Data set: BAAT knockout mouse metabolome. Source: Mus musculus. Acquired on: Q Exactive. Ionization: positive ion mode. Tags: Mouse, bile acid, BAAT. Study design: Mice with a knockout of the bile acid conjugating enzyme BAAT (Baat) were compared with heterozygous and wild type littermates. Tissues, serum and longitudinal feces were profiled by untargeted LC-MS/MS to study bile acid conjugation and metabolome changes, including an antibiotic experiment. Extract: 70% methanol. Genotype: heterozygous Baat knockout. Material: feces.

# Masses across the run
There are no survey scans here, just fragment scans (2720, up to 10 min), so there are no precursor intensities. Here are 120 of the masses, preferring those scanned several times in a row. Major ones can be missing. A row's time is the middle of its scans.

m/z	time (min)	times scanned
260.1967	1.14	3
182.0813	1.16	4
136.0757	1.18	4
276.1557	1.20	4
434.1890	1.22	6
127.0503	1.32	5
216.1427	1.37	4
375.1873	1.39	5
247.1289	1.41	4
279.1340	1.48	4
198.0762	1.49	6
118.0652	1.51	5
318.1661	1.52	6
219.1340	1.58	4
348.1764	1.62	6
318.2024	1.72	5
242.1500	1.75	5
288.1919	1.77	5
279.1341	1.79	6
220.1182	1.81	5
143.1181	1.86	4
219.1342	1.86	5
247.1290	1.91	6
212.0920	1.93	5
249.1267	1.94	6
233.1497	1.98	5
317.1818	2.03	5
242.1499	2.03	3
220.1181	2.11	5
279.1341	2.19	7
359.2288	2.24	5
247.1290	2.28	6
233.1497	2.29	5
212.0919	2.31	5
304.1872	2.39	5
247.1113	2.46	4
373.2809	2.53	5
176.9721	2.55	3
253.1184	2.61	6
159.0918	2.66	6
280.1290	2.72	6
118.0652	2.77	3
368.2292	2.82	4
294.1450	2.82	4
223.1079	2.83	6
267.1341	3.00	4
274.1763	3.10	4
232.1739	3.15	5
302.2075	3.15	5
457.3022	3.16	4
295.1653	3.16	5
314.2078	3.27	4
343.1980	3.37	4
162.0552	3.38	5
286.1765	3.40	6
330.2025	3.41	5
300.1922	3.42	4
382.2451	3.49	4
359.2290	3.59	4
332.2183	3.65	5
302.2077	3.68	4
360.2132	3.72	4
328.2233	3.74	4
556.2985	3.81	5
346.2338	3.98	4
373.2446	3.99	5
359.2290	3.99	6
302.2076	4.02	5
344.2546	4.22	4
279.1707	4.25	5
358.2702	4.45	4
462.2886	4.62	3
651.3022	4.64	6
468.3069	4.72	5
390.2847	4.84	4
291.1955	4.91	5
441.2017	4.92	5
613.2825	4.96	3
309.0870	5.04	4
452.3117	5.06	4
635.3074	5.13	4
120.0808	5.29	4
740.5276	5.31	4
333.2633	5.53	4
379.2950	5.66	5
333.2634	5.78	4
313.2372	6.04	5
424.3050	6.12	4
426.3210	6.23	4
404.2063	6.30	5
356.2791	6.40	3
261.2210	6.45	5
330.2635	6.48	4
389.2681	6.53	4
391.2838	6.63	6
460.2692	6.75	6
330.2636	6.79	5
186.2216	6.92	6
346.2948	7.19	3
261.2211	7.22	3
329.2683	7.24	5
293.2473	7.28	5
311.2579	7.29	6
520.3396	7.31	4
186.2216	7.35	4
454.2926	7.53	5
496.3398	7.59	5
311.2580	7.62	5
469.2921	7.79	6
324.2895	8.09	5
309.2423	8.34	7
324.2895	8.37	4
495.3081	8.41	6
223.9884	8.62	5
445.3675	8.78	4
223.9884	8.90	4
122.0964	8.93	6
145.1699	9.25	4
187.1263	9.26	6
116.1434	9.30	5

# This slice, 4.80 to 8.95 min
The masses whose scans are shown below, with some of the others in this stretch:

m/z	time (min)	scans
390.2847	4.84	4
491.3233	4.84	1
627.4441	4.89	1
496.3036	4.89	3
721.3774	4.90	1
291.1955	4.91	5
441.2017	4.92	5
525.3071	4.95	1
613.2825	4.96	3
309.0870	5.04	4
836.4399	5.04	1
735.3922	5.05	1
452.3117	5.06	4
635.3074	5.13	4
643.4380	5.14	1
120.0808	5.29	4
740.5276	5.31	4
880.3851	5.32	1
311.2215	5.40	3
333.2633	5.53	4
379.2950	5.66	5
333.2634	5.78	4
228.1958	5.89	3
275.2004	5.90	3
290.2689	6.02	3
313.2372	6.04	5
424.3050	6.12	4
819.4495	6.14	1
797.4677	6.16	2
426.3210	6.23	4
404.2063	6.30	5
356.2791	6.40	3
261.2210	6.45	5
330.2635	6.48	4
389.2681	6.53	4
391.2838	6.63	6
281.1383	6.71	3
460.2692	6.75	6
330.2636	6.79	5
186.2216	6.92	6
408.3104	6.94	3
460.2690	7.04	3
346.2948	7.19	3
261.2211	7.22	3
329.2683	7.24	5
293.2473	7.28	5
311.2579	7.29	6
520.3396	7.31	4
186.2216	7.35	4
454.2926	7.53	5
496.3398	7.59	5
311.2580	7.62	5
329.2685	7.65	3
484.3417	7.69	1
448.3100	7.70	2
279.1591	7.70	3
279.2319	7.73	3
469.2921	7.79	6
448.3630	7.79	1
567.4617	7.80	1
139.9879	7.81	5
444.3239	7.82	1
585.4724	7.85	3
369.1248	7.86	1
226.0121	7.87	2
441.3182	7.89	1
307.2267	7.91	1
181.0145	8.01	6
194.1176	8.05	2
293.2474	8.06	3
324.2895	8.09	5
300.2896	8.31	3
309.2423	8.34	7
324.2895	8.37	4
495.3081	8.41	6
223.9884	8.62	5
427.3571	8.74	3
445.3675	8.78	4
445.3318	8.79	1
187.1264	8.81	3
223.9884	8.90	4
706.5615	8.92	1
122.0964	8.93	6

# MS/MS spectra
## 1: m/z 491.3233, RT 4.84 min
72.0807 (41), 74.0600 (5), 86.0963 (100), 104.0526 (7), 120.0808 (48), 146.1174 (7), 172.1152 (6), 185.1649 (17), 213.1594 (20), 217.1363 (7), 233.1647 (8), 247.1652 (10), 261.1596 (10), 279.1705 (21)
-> [M+H]+ of C26H42N4O5; a weak lead is CC(C)CC(N)C(=O)NC(CC(C)C)C(=O)NC(C(=O)NC(Cc1ccccc1)C(=O)O)C(C)C or something close to it. Class: Polypeptides.
Annotated peaks:
- 279.1705: C15H23N2O3+
- 261.1596: C15H21N2O2+
- 247.1652: C11H23N2O4+
- 233.1647: C14H21N2O+
- 213.1594: C11H21N2O2+
- 185.1649: C10H21N2O+
- 146.1174: C7H16NO2+
- 120.0808: C8H10N+
- 86.0963: C5H12N+
- 74.0600: C3H8NO+
- 72.0807: C4H10N+

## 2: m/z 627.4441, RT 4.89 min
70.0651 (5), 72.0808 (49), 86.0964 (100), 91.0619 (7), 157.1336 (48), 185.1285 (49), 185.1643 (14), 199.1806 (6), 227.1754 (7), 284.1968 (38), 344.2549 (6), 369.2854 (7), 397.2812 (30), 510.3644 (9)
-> Likely formula C31H58N6O7 ([M+H]+, ion C31H59N6O7+). Class: Polypeptides.
Annotated peaks:
- 510.3644: C26H48N5O5+
- 397.2812: C20H37N4O4+
- 369.2854: C19H37N4O3+
- 344.2549: C17H34N3O4+
- 284.1968: C14H26N3O3+
- 227.1754: C12H23N2O2+
- 199.1806: C11H23N2O+
- 185.1643: C10H21N2O+
- 185.1285: C9H17N2O2+
- 157.1336: C8H17N2O+
- 86.0964: C5H12N+
- 72.0808: C4H10N+
- 70.0651: C4H8N+

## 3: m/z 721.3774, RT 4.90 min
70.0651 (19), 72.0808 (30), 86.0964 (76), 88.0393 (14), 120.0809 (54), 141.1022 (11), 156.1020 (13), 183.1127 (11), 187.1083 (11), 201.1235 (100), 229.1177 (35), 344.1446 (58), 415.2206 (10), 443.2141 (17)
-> Likely formula C34H52N6O11 ([M+H]+, ion C34H53N6O11+). Class: Polypeptides.
Annotated peaks:
- 443.2141: C19H31N4O8+
- 229.1177: C10H17N2O4+
- 201.1235: C9H17N2O3+
- 187.1083: C8H15N2O3+
- 183.1127: C9H15N2O2+
- 156.1020: C8H14NO2+
- 141.1022: C7H13N2O+
- 120.0809: C8H10N+
- 88.0393: C3H6NO2+
- 86.0964: C5H12N+
- 72.0808: C4H10N+
- 70.0651: C4H8N+

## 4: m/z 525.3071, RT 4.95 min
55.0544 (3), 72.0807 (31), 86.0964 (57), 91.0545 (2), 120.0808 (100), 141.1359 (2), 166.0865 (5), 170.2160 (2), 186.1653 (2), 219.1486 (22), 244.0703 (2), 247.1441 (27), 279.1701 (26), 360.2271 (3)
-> Likely formula C29H40N4O5 ([M+H]+, ion C29H41N4O5+).
Annotated peaks:
- 279.1701: C15H23N2O3+
- 247.1441: C14H19N2O2+
- 219.1486: C13H19N2O+
- 166.0865: C9H12NO2+
- 120.0808: C8H10N+
- 86.0964: C5H12N+
- 72.0807: C4H10N+
Candidates for C29H40N4O5 [M+H]+, with the chance of each:
- CC(C)CC(NC(=O)C(NC(=O)C(N)Cc1ccccc1)C(C)C)C(=O)NC(Cc1ccccc1)C(=O)O (in silico), p=0.18
- CCC(C)C(NC(=O)C(NC(=O)C(N)Cc1ccccc1)C(C)C)C(=O)NC(Cc1ccccc1)C(=O)O (in silico), p=0.05
- something else, p=0.77

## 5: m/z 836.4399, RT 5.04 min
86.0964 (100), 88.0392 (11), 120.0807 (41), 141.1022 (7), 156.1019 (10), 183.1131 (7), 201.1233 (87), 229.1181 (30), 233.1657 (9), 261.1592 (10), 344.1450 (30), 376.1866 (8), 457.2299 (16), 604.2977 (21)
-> Likely formula C39H61N7O13 ([M+H]+, ion C39H62N7O13+). Class: Polypeptides.
Annotated peaks:
- 457.2299: C20H33N4O8+
- 344.1450: C14H22N3O7+
- 261.1592: C15H21N2O2+
- 233.1657: C14H21N2O+
- 229.1181: C10H17N2O4+
- 201.1233: C9H17N2O3+
- 183.1131: C9H15N2O2+
- 156.1019: C8H14NO2+
- 141.1022: C7H13N2O+
- 120.0807: C8H10N+
- 88.0392: C3H6NO2+
- 86.0964: C5H12N+

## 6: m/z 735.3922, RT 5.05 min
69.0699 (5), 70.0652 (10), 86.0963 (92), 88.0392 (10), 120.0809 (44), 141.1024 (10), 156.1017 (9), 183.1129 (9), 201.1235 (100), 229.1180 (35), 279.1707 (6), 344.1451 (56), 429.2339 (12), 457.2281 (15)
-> Likely formula C35H54N6O11 ([M+H]+, ion C35H55N6O11+). Class: Polypeptides.
Annotated peaks:
- 457.2281: C20H33N4O8+
- 344.1451: C14H22N3O7+
- 279.1707: C15H23N2O3+
- 229.1180: C10H17N2O4+
- 201.1235: C9H17N2O3+
- 183.1129: C9H15N2O2+
- 156.1017: C8H14NO2+
- 141.1024: C7H13N2O+
- 120.0809: C8H10N+
- 88.0392: C3H6NO2+
- 86.0963: C5H12N+
- 70.0652: C4H8N+
- 69.0699: C5H9+

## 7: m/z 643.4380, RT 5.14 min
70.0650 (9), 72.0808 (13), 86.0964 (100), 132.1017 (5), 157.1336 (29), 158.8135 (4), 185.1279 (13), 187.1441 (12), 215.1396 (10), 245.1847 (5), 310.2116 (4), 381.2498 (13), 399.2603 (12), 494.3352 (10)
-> Likely formula C31H58N6O8 ([M+H]+, ion C31H59N6O8+). Class: Carboxylic acids and derivatives.
Annotated peaks:
- 399.2603: C19H35N4O5+
- 310.2116: C16H28N3O3+
- 215.1396: C10H19N2O3+
- 187.1441: C9H19N2O2+
- 185.1279: C9H17N2O2+
- 157.1336: C8H17N2O+
- 132.1017: C6H14NO2+
- 86.0964: C5H12N+
- 72.0808: C4H10N+
- 70.0650: C4H8N+

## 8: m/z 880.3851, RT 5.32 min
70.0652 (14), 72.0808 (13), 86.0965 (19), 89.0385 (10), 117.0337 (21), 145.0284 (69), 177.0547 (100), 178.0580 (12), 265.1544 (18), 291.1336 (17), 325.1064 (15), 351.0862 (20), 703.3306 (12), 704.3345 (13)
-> Likely formula C48H54N4O12 ([M+H]+, ion C48H55N4O12+). What was isolated is the M+1 isotope of that ion.

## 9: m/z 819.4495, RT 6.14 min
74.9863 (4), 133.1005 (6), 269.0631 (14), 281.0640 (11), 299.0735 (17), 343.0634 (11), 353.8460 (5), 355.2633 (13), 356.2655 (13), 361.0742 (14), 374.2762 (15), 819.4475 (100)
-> Likely formula C42H68O14 ([M+Na]+, ion C42H68NaO14+).
Annotated peaks:
- 819.4475: precursor
- 361.0742: C12H18NaO11+
- 355.2633: C24H35O2+
- 343.0634: C12H16NaO10+
- 299.0735: C11H16NaO8+
- 281.0640: C11H14NaO7+
- 269.0631: C10H14NaO7+
- 133.1005: C10H13+
Candidates for C42H68O14 [M+Na]+, with the chance of each:
- Soyasaponin III, CC1(C)CC(O)C2(C)CCC3(C)C(=CCC4C5(C)CCC(OC6OC(C(=O)O)C(O)C(O)C6OC6OC(CO)C(O)C(O)C6O)C(C)(CO)C5CCC43C)C2C1, p=0.42
- CC1(C)CC2C3=CCC4C5(C)CCC(OC6OC(C(=O)O)C(O)C(O)C6OC6OC(CO)C(O)C(O)C6O)C(C)(CO)C5CCC4(C)C3(C)CCC2(C)CC1O, p=0.10
- CC1(C)CCC2(CO)C(O)CC3(C)C(=CCC4C5(C)CCC(OC6OC(C(=O)O)C(O)C(O)C6OC6OC(CO)C(O)C(O)C6O)C(C)(C)C5CCC43C)C2C1, p=0.03
- something else, p=0.45

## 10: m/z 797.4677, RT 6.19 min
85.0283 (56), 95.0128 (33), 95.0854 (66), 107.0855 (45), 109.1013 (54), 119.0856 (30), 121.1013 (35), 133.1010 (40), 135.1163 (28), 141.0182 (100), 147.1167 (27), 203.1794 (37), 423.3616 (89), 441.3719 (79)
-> Elutes with scan 9, and the two masses fit one molecule, C42H68O14, as [M+Na]+ there and [M+H]+ here. [M+H]+ of C42H68O14; a weak lead is Soyasaponin III, CC1(C)CC(O)C2(C)CCC3(C)C(=CCC4C5(C)CCC(OC6OC(C(=O)O)C(O)C(O)C6OC6OC(CO)C(O)C(O)C6O)C(C)(CO)C5CCC43C)C2C1 or something close to it.
Annotated peaks:
- 441.3719: C30H49O2+
- 423.3616: C30H47O+
- 203.1794: C15H23+
- 147.1167: C11H15+
- 141.0182: C6H5O4+
- 135.1163: C10H15+
- 133.1010: C10H13+
- 121.1013: C9H13+
- 119.0856: C9H11+
- 109.1013: C8H13+
- 107.0855: C8H11+
- 95.0854: C7H11+
- 95.0128: C5H3O2+
- 85.0283: C4H5O2+
Candidates for C42H68O14 [M+H]+, with the chance of each:
- Soyasaponin III, CC1(C)CC(O)C2(C)CCC3(C)C(=CCC4C5(C)CCC(OC6OC(C(=O)O)C(O)C(O)C6OC6OC(CO)C(O)C(O)C6O)C(C)(CO)C5CCC43C)C2C1, p=0.29
- something else, p=0.71

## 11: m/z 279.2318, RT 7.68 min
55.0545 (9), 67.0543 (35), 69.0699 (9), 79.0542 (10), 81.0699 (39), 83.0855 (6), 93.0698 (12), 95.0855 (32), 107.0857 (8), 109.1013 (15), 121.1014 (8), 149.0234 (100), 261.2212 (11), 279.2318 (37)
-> Composition C18H31O2+; not identified further. Class: Fatty Acyls.
Annotated peaks:
- 279.2318: precursor
- 261.2212: C18H29O+
- 121.1014: C9H13+
- 109.1013: C8H13+
- 107.0857: C8H11+
- 95.0855: C7H11+
- 93.0698: C7H9+
- 83.0855: C6H11+
- 81.0699: C6H9+
- 79.0542: C6H7+
- 69.0699: C5H9+
- 67.0543: C5H7+
- 55.0545: C4H7+

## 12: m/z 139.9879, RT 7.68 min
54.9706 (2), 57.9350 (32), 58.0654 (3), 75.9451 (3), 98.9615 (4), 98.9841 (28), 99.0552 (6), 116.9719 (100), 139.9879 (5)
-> Likely inorganic or metal-containing ion.

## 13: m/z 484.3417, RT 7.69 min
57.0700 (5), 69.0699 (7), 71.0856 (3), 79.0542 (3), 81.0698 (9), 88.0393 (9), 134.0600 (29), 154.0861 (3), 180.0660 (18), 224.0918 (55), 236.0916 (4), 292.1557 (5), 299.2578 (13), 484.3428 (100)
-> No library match. Candidate ion formulas, none certain: C30H46NO4+, score 0.84. Assuming C30H46NO4+: assigned product ions: 299.2578 C18H35O3+, 236.0916 C12H14NO4+, 224.0918 C11H14NO4+, 180.0660 C9H10NO3+, 154.0861 C8H12NO2+, 134.0600 C8H8NO+, 88.0393 C3H6NO2+, 81.0698 C6H9+, 79.0542 C6H7+, 71.0856 C5H11+, 69.0699 C5H9+, 57.0700 C4H9+.

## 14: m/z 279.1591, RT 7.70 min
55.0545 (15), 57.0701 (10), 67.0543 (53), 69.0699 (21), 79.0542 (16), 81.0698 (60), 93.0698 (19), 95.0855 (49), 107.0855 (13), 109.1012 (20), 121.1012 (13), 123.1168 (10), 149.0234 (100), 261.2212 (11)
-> [M+H]+ of C16H22O4; a weak lead is Dibutyl phthalate, CCCCOC(=O)c1ccccc1C(=O)OCCCC or something close to it. Class: Benzene and substituted derivatives.
Annotated peaks:
- 149.0234: C8H5O3+
- 123.1168: C9H15+
- 121.1012: C9H13+
- 109.1012: C8H13+
- 107.0855: C8H11+
- 95.0855: C7H11+
- 93.0698: C7H9+
- 81.0698: C6H9+
- 79.0542: C6H7+
- 69.0699: C5H9+
- 67.0543: C5H7+
- 57.0701: C4H9+
- 55.0545: C4H7+

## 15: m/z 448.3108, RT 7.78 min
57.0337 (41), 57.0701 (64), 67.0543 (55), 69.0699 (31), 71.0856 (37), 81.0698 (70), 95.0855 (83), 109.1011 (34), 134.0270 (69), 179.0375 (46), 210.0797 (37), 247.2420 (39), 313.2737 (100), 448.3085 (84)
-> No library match. Candidate ion formulas, none certain: C23H46NO5S+, score 0.71. The first would be C23H45NO5S as [M+H]+. Assuming C23H46NO5S+: peaks explained: 313.2737 C19H37O3+, 247.2420 C18H31+, 210.0797 C7H16NO4S+, 179.0375 C6H11O4S+, 134.0270 C4H8NO2S+, 109.1011 C8H13+, 95.0855 C7H11+, 81.0698 C6H9+, 71.0856 C5H11+, 69.0699 C5H9+, 67.0543 C5H7+, 57.0701 C4H9+, 57.0337 C3H5O+.

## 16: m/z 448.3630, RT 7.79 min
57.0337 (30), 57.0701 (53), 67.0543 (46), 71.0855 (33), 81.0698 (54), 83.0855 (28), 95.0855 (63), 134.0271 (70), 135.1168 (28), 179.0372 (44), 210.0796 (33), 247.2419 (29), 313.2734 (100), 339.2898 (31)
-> Composition C24H50NO6+; not identified further.
Annotated peaks:
- 339.2898: C21H39O3+
- 313.2734: C19H37O3+
- 135.1168: C10H15+
- 95.0855: C7H11+
- 83.0855: C6H11+
- 81.0698: C6H9+
- 71.0855: C5H11+
- 67.0543: C5H7+
- 57.0701: C4H9+
- 57.0337: C3H5O+

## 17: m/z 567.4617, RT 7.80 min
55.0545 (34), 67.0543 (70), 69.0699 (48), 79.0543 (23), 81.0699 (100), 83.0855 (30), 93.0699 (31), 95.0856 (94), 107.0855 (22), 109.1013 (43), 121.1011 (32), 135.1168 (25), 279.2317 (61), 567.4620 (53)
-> Tentative composition C34H63O6+.
Annotated peaks:
- 567.4620: precursor
- 279.2317: C18H31O2+
- 135.1168: C10H15+
- 121.1011: C9H13+
- 109.1013: C8H13+
- 107.0855: C8H11+
- 95.0856: C7H11+
- 93.0699: C7H9+
- 83.0855: C6H11+
- 81.0699: C6H9+
- 79.0543: C6H7+
- 69.0699: C5H9+
- 67.0543: C5H7+
- 55.0545: C4H7+

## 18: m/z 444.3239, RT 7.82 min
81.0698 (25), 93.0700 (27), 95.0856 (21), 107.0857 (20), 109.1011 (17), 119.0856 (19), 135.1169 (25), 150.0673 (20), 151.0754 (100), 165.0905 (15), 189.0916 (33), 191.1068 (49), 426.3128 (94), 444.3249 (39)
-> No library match. Candidate ion formulas, none certain: C24H47NO4P+, score 0.65. The first would be C24H46NO4P as [M+H]+. Assuming C24H47NO4P+: fragments: 426.3128 C24H45NO3P+, 135.1169 C10H15+, 119.0856 C9H11+, 109.1011 C8H13+, 107.0857 C8H11+, 95.0856 C7H11+, 93.0700 C7H9+, 81.0698 C6H9+. Precursor loses H2O to 426.3128.

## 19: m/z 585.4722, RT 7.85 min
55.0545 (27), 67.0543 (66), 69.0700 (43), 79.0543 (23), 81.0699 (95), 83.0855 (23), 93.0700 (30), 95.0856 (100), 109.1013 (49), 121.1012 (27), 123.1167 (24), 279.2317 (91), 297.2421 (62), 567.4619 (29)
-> Tentative composition C34H65O7+.
Annotated peaks:
- 567.4619: C34H63O6+
- 297.2421: C18H33O3+
- 279.2317: C18H31O2+
- 123.1167: C9H15+
- 121.1012: C9H13+
- 109.1013: C8H13+
- 95.0856: C7H11+
- 93.0700: C7H9+
- 83.0855: C6H11+
- 81.0699: C6H9+
- 79.0543: C6H7+
- 69.0700: C5H9+
- 67.0543: C5H7+
- 55.0545: C4H7+

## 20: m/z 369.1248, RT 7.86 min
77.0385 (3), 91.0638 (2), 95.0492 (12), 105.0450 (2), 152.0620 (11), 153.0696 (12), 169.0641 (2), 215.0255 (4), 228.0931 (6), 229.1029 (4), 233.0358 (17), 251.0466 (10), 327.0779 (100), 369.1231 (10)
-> [M+H]+ of C21H21O4P; a weak lead is diphenyl (4-propan-2-ylphenyl) phosphate, CC(C)c1ccc(OP(=O)(Oc2ccccc2)Oc2ccccc2)cc1 or something close to it. Class: Organic phosphoric acids and derivatives.
Annotated peaks:
- 369.1231: precursor
- 327.0779: C18H16O4P+
- 251.0466: C12H12O4P+
- 233.0358: C12H10O3P+
- 153.0696: C12H9+
- 152.0620: C12H8+•
- 95.0492: C6H7O+

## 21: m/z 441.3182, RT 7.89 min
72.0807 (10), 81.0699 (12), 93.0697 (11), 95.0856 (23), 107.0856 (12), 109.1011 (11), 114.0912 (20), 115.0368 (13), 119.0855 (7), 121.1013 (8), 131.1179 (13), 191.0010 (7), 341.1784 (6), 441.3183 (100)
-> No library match. Candidate ion formulas, none certain: C21H41N6O4+, score 0.16. Small ions: 131.1179 C6H15N2O+, 121.1013 C9H13+, 119.0855 C9H11+, 114.0912 C6H12NO+, 109.1011 C8H13+, 107.0856 C8H11+, 95.0856 C7H11+, 93.0697 C7H9+, 81.0699 C6H9+, 72.0807 C4H10N+.

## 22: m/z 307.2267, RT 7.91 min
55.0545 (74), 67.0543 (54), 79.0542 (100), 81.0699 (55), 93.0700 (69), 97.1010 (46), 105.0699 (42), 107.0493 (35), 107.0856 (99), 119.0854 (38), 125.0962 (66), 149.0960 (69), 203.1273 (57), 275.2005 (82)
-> Tentatively the lipid FA 18:4;O methyl ester (C19H30O3, [M+H]+).
Annotated peaks:
- 275.2005: C18H27O2+
- 149.0960: C10H13O+
- 125.0962: C8H13O+
- 119.0854: C9H11+
- 107.0856: C8H11+
- 107.0493: C7H7O+
- 105.0699: C8H9+
- 97.1010: C7H13+
- 93.0700: C7H9+
- 81.0699: C6H9+
- 79.0542: C6H7+
- 67.0543: C5H7+
- 55.0545: C4H7+

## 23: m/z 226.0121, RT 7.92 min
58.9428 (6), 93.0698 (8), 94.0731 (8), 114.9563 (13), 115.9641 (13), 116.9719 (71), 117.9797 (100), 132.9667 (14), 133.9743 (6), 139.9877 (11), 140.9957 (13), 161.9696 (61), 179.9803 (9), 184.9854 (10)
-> Likely inorganic or metal-containing ion.

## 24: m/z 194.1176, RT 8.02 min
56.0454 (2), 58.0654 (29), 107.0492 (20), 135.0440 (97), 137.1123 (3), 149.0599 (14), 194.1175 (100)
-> Tentatively (4-carboxyphenyl)methyl-trimethylazanium, C[N+](C)(C)Cc1ccc(C(=O)O)cc1 (C11H16NO2, [M]+).
Annotated peaks:
- 194.1175: precursor
- 149.0599: C9H9O2+
- 135.0440: C8H7O2+
- 107.0492: C7H7O+
- 58.0654: C3H8N+
Candidates for C11H16NO2 [M]+, with the chance of each:
- (4-carboxyphenyl)methyl-trimethylazanium, C[N+](C)(C)Cc1ccc(C(=O)O)cc1, p=0.57
- (3-carboxyphenyl)methyl-trimethylazanium, C[N+](C)(C)Cc1cccc(C(=O)O)c1, p=0.06
- something else, p=0.37

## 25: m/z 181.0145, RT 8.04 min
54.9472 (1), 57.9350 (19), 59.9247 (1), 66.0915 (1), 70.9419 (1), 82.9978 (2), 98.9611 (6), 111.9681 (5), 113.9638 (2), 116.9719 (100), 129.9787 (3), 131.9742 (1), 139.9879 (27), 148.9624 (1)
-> Likely inorganic or metal-containing ion.

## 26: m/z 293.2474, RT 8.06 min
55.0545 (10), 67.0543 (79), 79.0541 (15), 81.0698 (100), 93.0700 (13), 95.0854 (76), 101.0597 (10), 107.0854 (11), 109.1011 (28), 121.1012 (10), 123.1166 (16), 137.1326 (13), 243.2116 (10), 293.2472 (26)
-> Tentatively the lipid FA 18:3 methyl ester (C19H32O2, [M+H]+).
Annotated peaks:
- 293.2472: precursor
- 243.2116: C18H27+
- 137.1326: C10H17+
- 123.1166: C9H15+
- 121.1012: C9H13+
- 109.1011: C8H13+
- 107.0854: C8H11+
- 101.0597: C5H9O2+
- 95.0854: C7H11+
- 93.0700: C7H9+
- 81.0698: C6H9+
- 79.0541: C6H7+
- 67.0543: C5H7+
- 55.0545: C4H7+

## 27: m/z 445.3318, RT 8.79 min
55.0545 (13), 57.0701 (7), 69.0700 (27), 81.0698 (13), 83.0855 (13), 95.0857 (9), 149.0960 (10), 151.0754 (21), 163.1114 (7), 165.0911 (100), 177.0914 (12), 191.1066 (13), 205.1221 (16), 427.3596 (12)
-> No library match. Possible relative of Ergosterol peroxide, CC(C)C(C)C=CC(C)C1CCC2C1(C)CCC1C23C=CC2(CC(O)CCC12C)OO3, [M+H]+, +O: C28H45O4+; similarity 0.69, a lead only. Candidate ion formulas, none certain: C28H45O4+, score 0.86. Assuming C28H45O4+: assigned ions: 205.1221 C13H17O2+, 191.1066 C12H15O2+, 177.0914 C11H13O2+, 165.0911 C10H13O2+, 163.1114 C11H15O+, 151.0754 C9H11O2+, 149.0960 C10H13O+, 95.0857 C7H11+, 83.0855 C6H11+, 81.0698 C6H9+, 69.0700 C5H9+, 57.0701 C4H9+, 55.0545 C4H7+.

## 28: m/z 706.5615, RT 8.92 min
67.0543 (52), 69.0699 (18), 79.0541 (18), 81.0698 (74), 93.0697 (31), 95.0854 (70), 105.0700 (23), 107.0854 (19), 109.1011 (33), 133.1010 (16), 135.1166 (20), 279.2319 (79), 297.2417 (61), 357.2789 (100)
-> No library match. Candidate ion formulas, none certain: C42H76NO7+, score 0.88. The first would be C42H75NO7 as [M+H]+. Assuming C42H76NO7+: peaks explained: 357.2789 C24H37O2+, 297.2417 C18H33O3+, 279.2319 C18H31O2+, 135.1166 C10H15+, 133.1010 C10H13+, 109.1011 C8H13+, 107.0854 C8H11+, 105.0700 C8H9+, 95.0854 C7H11+, 93.0697 C7H9+, 81.0698 C6H9+, 79.0541 C6H7+, 69.0699 C5H9+, 67.0543 C5H7+.

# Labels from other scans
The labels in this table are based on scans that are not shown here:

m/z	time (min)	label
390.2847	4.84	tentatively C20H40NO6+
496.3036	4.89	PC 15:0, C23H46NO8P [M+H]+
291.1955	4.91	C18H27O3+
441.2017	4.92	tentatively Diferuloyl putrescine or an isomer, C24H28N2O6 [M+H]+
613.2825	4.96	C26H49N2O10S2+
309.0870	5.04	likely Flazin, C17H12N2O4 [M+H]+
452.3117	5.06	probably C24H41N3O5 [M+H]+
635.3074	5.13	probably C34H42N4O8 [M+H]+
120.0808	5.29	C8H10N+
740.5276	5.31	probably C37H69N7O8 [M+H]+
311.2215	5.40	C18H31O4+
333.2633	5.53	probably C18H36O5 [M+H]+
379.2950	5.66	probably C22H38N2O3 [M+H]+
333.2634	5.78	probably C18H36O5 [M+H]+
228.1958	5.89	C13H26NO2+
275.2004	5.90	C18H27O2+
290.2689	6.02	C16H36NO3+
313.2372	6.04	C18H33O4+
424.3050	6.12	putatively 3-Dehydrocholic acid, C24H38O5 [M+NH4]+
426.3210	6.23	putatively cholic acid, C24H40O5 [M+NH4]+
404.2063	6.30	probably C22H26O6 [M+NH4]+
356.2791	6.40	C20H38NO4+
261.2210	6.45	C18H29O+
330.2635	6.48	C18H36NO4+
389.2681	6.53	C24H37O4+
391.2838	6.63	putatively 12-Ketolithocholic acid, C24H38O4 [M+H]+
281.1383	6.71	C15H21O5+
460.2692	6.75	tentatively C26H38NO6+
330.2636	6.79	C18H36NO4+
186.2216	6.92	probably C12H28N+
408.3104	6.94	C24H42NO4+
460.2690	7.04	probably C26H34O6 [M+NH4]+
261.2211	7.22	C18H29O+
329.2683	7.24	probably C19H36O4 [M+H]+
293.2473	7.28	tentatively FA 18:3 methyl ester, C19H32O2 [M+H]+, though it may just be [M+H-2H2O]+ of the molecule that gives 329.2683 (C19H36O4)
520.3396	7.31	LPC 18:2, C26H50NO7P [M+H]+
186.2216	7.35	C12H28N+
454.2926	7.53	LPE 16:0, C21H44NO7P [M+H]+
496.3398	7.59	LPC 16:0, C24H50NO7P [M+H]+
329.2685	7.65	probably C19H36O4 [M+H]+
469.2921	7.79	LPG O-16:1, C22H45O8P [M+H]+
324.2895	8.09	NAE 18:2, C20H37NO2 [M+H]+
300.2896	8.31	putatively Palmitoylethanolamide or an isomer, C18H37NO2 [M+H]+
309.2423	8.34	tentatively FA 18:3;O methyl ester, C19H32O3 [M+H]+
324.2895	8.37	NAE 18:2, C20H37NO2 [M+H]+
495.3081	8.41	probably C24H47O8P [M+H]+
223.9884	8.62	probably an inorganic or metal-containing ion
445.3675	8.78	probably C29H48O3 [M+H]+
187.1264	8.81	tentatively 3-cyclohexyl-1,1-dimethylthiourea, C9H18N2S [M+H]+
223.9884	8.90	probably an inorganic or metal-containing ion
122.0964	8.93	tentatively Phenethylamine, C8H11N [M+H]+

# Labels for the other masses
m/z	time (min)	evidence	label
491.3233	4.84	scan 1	tentatively CC(C)CC(N)C(=O)NC(CC(C)C)C(=O)NC(C(=O)NC(Cc1ccccc1)C(=O)O)C(C)C or an isomer, C26H42N4O5 [M+H]+
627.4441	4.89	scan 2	probably C31H58N6O7 [M+H]+
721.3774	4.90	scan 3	probably C34H52N6O11 [M+H]+
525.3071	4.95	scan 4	probably C29H40N4O5 [M+H]+
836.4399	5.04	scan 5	probably C39H61N7O13 [M+H]+
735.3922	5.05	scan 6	probably C35H54N6O11 [M+H]+
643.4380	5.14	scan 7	probably C31H58N6O8 [M+H]+
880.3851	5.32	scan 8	perhaps an isotope peak of C48H55N4O12+
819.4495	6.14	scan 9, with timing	probably [M+Na]+ of the molecule that gives 797.4677 (tentatively Soyasaponin III or an isomer)
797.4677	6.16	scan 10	tentatively Soyasaponin III or an isomer, C42H68O14 [M+H]+
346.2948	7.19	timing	probably [M+NH4]+ of the molecule that gives 329.2683 (C19H36O4)
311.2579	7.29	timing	probably [M+H-H2O]+ of the molecule that gives 329.2683 (C19H36O4)
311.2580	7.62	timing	probably [M+H-H2O]+ of the molecule that gives 329.2685 (C19H36O4)
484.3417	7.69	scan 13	unassigned
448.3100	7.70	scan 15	unassigned
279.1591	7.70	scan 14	tentatively Dibutyl phthalate or an isomer, C16H22O4 [M+H]+, usually a lab contaminant
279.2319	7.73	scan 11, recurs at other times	C18H31O2+ (perhaps background, or a peak's tail)
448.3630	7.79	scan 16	C24H50NO6+
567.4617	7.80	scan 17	tentatively C34H63O6+
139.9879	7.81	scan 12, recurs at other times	probably an inorganic or metal-containing ion (perhaps background, or a peak's tail)
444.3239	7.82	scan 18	unassigned
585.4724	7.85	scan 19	tentatively C34H65O7+
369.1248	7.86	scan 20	tentatively diphenyl (4-propan-2-ylphenyl) phosphate or an isomer, C21H21O4P [M+H]+, usually a lab contaminant
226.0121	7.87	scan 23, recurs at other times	probably an inorganic or metal-containing ion (perhaps background, or a peak's tail)
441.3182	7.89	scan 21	unassigned
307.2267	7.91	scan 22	tentatively FA 18:4;O methyl ester, C19H30O3 [M+H]+
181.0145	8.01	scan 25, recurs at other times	probably an inorganic or metal-containing ion (perhaps background, or a peak's tail)
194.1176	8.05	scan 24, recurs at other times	tentatively (4-carboxyphenyl)methyl-trimethylazanium, C11H16NO2 [M]+, usually a lab contaminant (perhaps background, or a peak's tail)
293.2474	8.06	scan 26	tentatively FA 18:3 methyl ester, C19H32O2 [M+H]+
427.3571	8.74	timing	probably [M+H-H2O]+ of the molecule that gives 445.3675 (C29H48O3)
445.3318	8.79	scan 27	unassigned
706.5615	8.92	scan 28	unassigned

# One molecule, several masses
- At 6.16 min, 2 masses probably come from one molecule, tentatively Soyasaponin III or an isomer (C42H68O14): 797.4677 [M+H]+ and 819.4495 [M+Na]+.
- At 7.24 min, 3 masses probably come from one molecule, C19H36O4: 329.2683 [M+H]+, 346.2948 [M+NH4]+ and 311.2579 [M+H-H2O]+.
- At 7.65 min, 2 masses probably come from one molecule, C19H36O4: 329.2685 [M+H]+ and 311.2580 [M+H-H2O]+.
- At 8.78 min, 2 masses probably come from one molecule, C29H48O3: 445.3675 [M+H]+ and 427.3571 [M+H-H2O]+.